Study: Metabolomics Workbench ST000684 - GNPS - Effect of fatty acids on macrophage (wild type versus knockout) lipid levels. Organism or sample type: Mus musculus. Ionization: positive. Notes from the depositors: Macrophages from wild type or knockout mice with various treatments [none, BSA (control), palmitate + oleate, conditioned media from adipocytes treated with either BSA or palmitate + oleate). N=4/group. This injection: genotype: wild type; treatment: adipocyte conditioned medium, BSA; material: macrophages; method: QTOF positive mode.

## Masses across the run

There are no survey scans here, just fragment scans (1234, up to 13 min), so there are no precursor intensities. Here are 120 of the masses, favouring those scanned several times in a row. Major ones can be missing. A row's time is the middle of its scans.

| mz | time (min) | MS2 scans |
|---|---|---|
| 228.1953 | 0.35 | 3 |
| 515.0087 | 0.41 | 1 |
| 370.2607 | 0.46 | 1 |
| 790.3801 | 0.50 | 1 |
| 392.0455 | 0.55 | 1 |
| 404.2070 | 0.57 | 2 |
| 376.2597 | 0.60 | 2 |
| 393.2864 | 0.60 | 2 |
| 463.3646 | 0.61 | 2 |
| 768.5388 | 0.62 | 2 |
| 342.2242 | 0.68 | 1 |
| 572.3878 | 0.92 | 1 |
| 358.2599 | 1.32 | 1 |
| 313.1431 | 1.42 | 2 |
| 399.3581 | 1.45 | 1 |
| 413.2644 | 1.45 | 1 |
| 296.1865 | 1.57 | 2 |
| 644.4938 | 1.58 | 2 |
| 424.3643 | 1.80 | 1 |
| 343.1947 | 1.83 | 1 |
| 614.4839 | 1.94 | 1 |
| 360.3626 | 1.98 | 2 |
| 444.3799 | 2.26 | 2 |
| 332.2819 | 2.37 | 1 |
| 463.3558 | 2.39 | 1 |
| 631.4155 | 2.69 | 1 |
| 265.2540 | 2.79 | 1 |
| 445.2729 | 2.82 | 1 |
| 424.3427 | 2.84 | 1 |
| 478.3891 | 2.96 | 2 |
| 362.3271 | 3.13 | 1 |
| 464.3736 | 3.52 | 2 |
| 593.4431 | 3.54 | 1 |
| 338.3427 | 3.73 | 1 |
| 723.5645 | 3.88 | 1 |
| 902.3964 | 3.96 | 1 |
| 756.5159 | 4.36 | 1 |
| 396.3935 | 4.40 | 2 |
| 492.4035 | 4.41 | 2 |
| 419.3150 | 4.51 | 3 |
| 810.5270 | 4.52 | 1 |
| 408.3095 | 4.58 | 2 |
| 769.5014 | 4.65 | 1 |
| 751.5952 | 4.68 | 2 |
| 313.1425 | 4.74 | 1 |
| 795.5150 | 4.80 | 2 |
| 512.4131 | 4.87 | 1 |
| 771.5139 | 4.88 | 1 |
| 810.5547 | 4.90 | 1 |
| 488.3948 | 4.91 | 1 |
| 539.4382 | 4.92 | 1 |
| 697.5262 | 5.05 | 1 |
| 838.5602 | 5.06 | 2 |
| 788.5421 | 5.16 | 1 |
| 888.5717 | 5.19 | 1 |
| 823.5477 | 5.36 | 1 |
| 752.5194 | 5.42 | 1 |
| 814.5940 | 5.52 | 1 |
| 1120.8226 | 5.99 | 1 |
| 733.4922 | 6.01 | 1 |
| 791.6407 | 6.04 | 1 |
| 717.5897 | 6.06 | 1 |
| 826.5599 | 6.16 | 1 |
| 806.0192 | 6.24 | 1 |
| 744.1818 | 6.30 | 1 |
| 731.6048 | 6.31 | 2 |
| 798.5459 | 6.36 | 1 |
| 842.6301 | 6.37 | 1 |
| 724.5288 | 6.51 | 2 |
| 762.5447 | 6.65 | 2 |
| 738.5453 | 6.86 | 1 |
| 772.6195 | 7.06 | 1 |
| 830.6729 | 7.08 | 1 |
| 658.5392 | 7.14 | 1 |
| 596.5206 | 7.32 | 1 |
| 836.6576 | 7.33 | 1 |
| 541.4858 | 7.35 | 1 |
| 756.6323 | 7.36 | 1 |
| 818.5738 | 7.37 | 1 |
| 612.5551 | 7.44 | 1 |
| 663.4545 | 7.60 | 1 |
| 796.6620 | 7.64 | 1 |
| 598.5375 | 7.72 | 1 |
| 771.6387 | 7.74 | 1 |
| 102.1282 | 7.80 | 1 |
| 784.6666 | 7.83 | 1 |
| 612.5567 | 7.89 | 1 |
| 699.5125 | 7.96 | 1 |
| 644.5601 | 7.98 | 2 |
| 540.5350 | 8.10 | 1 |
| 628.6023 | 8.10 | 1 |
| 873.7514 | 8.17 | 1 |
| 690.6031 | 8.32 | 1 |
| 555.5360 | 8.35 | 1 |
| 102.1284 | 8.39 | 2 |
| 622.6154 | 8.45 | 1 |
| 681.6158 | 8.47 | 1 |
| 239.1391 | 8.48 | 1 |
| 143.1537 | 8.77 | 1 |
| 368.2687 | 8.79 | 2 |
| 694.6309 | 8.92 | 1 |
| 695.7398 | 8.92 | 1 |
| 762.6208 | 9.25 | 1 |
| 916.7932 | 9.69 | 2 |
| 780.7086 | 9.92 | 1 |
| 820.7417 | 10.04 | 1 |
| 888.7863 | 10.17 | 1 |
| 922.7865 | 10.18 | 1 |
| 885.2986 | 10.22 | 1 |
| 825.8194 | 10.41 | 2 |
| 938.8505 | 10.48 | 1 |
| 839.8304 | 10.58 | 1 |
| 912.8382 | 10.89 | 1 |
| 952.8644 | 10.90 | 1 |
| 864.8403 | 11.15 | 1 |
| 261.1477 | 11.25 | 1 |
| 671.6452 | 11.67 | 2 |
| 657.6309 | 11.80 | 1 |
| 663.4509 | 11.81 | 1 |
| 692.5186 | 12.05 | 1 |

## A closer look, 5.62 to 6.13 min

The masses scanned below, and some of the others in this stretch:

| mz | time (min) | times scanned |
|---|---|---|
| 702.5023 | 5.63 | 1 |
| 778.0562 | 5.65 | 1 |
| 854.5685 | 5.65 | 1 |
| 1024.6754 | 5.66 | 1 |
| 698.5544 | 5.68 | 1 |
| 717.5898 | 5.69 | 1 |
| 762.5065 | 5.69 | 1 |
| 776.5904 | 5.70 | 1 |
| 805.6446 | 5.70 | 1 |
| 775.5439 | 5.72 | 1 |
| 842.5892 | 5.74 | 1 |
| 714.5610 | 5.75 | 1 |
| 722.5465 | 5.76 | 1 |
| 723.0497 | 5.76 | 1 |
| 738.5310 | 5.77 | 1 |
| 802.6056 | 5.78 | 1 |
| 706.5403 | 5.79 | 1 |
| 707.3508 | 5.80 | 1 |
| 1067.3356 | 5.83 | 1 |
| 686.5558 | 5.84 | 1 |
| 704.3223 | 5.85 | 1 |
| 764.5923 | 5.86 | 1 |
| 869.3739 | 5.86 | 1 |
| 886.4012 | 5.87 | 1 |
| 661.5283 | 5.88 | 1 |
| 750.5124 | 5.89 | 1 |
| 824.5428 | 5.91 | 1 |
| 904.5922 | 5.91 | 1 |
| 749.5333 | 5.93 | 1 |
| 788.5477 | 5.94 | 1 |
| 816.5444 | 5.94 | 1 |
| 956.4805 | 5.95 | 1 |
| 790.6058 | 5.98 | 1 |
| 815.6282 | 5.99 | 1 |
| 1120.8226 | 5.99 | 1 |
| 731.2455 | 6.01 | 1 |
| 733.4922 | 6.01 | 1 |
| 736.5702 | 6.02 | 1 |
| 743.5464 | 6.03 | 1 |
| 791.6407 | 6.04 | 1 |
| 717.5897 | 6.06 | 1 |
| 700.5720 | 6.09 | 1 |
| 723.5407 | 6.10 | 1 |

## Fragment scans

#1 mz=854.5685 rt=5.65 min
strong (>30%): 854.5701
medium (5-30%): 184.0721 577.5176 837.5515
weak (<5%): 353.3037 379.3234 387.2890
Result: Best ion formula, uncertain: C43H85NO13P+. Estimated probability 0.59.

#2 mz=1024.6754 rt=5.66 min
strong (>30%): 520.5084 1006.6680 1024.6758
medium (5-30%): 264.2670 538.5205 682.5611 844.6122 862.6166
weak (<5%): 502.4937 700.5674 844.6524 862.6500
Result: Losses from the precursor: H2O to 1006.6680, C6H12O6 to 844.6122. Likely formula C52H97NO18 ([M+H]+, ion C52H98NO18+). Estimated probability 0.99. Class: Sphingolipids.
Ranked candidates for C52H97NO18 [M+H]+: CCCCCCCCCCCCCC=CC(O)C(COC1OC(CO)C(OC2OC(CO)C(OC3OC(CO)C(O)C(O)C3O)C(O)C2O)C(O)C1O)NC(=O)CCCCCCCCCCCCCCC, p=0.27; iGb3Cer d18:1/16:0, CCCCCCCCCCCCCC=CC(O)C(COC1OC(CO)C(OC2OC(CO)C(O)C(OC3OC(CO)C(O)C(O)C3O)C2O)C(O)C1O)NC(=O)CCCCCCCCCCCCCCC, p=0.07; CCCCCCCCCCCCCC=CC(O)C(COC1OC(COC2OC(COC3OC(CO)C(O)C(O)C3O)C(O)C(O)C2O)C(O)C(O)C1O)NC(=O)CCCCCCCCCCCCCCC, p=0.04; not listed, p=0.62

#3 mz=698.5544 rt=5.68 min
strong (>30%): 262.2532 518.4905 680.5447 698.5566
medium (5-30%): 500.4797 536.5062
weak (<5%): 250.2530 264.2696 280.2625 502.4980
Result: Losses from the precursor: H2O to 680.5447, C6H12O6 to 518.4905. Tentatively the lipid HexCer 34:2;O2 (C40H75NO8, [M+H]+). Estimated probability 0.52.

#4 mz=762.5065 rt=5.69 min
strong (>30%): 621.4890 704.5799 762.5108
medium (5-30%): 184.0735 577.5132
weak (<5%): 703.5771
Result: The ion is C43H73NO8P+. Estimated probability 0.98. Class: Glycerophospholipids.

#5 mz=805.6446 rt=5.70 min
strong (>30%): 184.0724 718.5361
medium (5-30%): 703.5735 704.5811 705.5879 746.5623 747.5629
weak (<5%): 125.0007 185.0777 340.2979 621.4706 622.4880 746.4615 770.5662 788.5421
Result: Likely formula C44H86NO8P ([M+NH4]+, ion C44H90N2O8P+). Estimated probability 0.71.

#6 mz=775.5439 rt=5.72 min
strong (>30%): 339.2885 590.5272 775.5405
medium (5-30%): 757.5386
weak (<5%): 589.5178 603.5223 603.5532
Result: Best ion formula, uncertain: C42H80O10P+.

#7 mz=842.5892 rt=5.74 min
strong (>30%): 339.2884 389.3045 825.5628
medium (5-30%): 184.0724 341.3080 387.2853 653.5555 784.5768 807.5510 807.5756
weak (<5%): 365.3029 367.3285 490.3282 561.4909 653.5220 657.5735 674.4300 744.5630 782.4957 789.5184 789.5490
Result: Losses from the precursor: NH3 to 825.5628, H2O + NH3 to 807.5510. Best ion formula, uncertain: C46H85NO10P+.

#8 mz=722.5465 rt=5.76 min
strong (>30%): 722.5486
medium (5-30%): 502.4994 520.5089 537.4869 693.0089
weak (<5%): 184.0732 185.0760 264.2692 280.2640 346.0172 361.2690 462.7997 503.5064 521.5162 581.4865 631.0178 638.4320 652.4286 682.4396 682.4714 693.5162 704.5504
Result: Probably PC O-34:4, C42H78NO7P, as [M+H-H2O]+. This scan alone may not settle the call. Estimated probability 0.75.

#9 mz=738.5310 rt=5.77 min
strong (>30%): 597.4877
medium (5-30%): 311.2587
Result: Tentative formulas, best first: C38H77NO10P+, score 0.26; C45H72NO7+, score 0.16.

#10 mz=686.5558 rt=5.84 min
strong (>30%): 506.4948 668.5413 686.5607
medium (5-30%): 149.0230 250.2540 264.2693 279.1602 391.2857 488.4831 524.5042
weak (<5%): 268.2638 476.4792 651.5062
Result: Losses from the precursor: H2O to 668.5413, C6H12O6 to 506.4948. Peaks explained: 668.5413 C39H74NO7+, 506.4948 C33H64NO2+. Tentatively the lipid HexCer 33:1;O2 (C39H75NO8, [M+H]+). Estimated probability 0.57.

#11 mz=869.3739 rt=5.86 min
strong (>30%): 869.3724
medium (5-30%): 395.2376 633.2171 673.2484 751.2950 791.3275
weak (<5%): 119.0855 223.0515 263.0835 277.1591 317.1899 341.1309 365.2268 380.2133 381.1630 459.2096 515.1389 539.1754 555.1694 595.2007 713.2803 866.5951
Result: Losses from the precursor: C6H6 to 791.3275. Fragments with one fitting formula: 119.0855 C9H11+.

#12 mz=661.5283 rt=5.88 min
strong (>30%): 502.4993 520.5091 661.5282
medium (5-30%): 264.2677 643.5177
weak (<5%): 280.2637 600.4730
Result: Losses from the precursor: H2O to 643.5177, C2H8NO4P to 520.5091. Assigned ions: 643.5177 C36H72N2O5P+, 600.4730 C34H67NO5P+, 520.5091 C34H66NO2+, 502.4993 C34H64NO+, 280.2637 C18H34NO+, 264.2677 C18H34N+. Probably PE-Cer 34:1;O2, C36H73N2O6P, as [M+H]+. Estimated probability 0.73.

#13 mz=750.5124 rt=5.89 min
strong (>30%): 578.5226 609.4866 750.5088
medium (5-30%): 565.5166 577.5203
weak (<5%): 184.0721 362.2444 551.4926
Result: phosphatidylethanolamine; PE 37:6; C42H72NO8P; [M+H]+.

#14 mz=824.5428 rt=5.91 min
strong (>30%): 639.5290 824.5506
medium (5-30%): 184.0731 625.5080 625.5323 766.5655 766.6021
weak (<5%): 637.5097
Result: Level 3: PS 39:5 | C45H78NO10P | [M+H]+.

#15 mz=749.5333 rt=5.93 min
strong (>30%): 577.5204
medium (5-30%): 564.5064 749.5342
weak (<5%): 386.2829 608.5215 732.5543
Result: Likely formula C40H77O10P ([M+H]+, ion C40H78O10P+). Estimated probability 0.93. Class: Glycerophospholipids.

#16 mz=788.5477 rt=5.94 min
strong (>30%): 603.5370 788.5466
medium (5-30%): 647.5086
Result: [M+H]+ of PS 36:2, C42H78NO10P (rule-based lipid annotation). Only the total of carbons and double bonds is known.

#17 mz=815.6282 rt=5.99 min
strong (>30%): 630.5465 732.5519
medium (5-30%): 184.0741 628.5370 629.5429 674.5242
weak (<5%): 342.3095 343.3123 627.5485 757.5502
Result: Best ion formula, uncertain: C45H88N2O8P+.

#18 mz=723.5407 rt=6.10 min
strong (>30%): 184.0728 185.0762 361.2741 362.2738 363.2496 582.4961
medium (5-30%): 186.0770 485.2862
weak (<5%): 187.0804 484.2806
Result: The ion at 362.2738 would be the monomer if this is a proton-bound dimer. Tentative formulas, best first: C39H77N2NaO6P+, score 0.12.

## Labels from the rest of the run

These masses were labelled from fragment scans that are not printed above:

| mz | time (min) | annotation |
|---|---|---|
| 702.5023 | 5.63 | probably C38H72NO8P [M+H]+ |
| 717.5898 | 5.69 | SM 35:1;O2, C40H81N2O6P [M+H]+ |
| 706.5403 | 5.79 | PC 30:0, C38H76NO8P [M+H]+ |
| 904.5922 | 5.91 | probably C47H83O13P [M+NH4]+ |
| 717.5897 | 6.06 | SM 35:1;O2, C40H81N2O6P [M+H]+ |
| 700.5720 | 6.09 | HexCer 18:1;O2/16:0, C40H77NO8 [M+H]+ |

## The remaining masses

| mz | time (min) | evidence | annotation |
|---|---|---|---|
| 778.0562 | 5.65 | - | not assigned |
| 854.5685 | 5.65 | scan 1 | tentatively C43H85NO13P+ |
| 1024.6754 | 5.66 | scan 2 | probably C52H97NO18 [M+H]+ |
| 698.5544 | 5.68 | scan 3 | tentatively HexCer 34:2;O2, C40H75NO8 [M+H]+ |
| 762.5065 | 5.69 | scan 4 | C43H73NO8P+ |
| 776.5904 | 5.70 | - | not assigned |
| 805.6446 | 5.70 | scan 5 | probably C44H86NO8P [M+NH4]+ |
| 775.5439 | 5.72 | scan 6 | tentatively C42H80O10P+ |
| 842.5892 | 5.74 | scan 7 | tentatively C46H85NO10P+ |
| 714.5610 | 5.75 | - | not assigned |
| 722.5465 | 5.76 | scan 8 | likely PC O-34:4, C42H78NO7P [M+H-H2O]+ |
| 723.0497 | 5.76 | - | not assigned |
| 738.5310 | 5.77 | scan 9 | not assigned |
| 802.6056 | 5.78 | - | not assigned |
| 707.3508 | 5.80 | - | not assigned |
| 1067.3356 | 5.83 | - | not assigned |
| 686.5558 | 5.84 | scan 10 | tentatively HexCer 33:1;O2, C39H75NO8 [M+H]+ |
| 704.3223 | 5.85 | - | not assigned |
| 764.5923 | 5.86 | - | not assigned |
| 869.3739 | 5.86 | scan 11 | not assigned |
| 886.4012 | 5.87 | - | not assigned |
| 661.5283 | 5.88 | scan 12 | likely PE-Cer 34:1;O2, C36H73N2O6P [M+H]+ |
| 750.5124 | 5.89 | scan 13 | PE 37:6, C42H72NO8P [M+H]+ |
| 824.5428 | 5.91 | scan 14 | PS 39:5, C45H78NO10P [M+H]+ |
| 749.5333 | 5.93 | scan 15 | probably C40H77O10P [M+H]+ |
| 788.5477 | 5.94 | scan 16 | PS 36:2, C42H78NO10P [M+H]+ |
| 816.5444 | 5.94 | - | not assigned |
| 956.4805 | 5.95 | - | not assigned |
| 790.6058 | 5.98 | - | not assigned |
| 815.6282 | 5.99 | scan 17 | tentatively C45H88N2O8P+ |
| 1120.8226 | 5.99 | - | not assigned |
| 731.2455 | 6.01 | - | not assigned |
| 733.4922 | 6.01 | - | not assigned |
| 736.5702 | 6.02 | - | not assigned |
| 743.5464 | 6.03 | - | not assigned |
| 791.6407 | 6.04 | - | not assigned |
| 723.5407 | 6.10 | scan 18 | not assigned |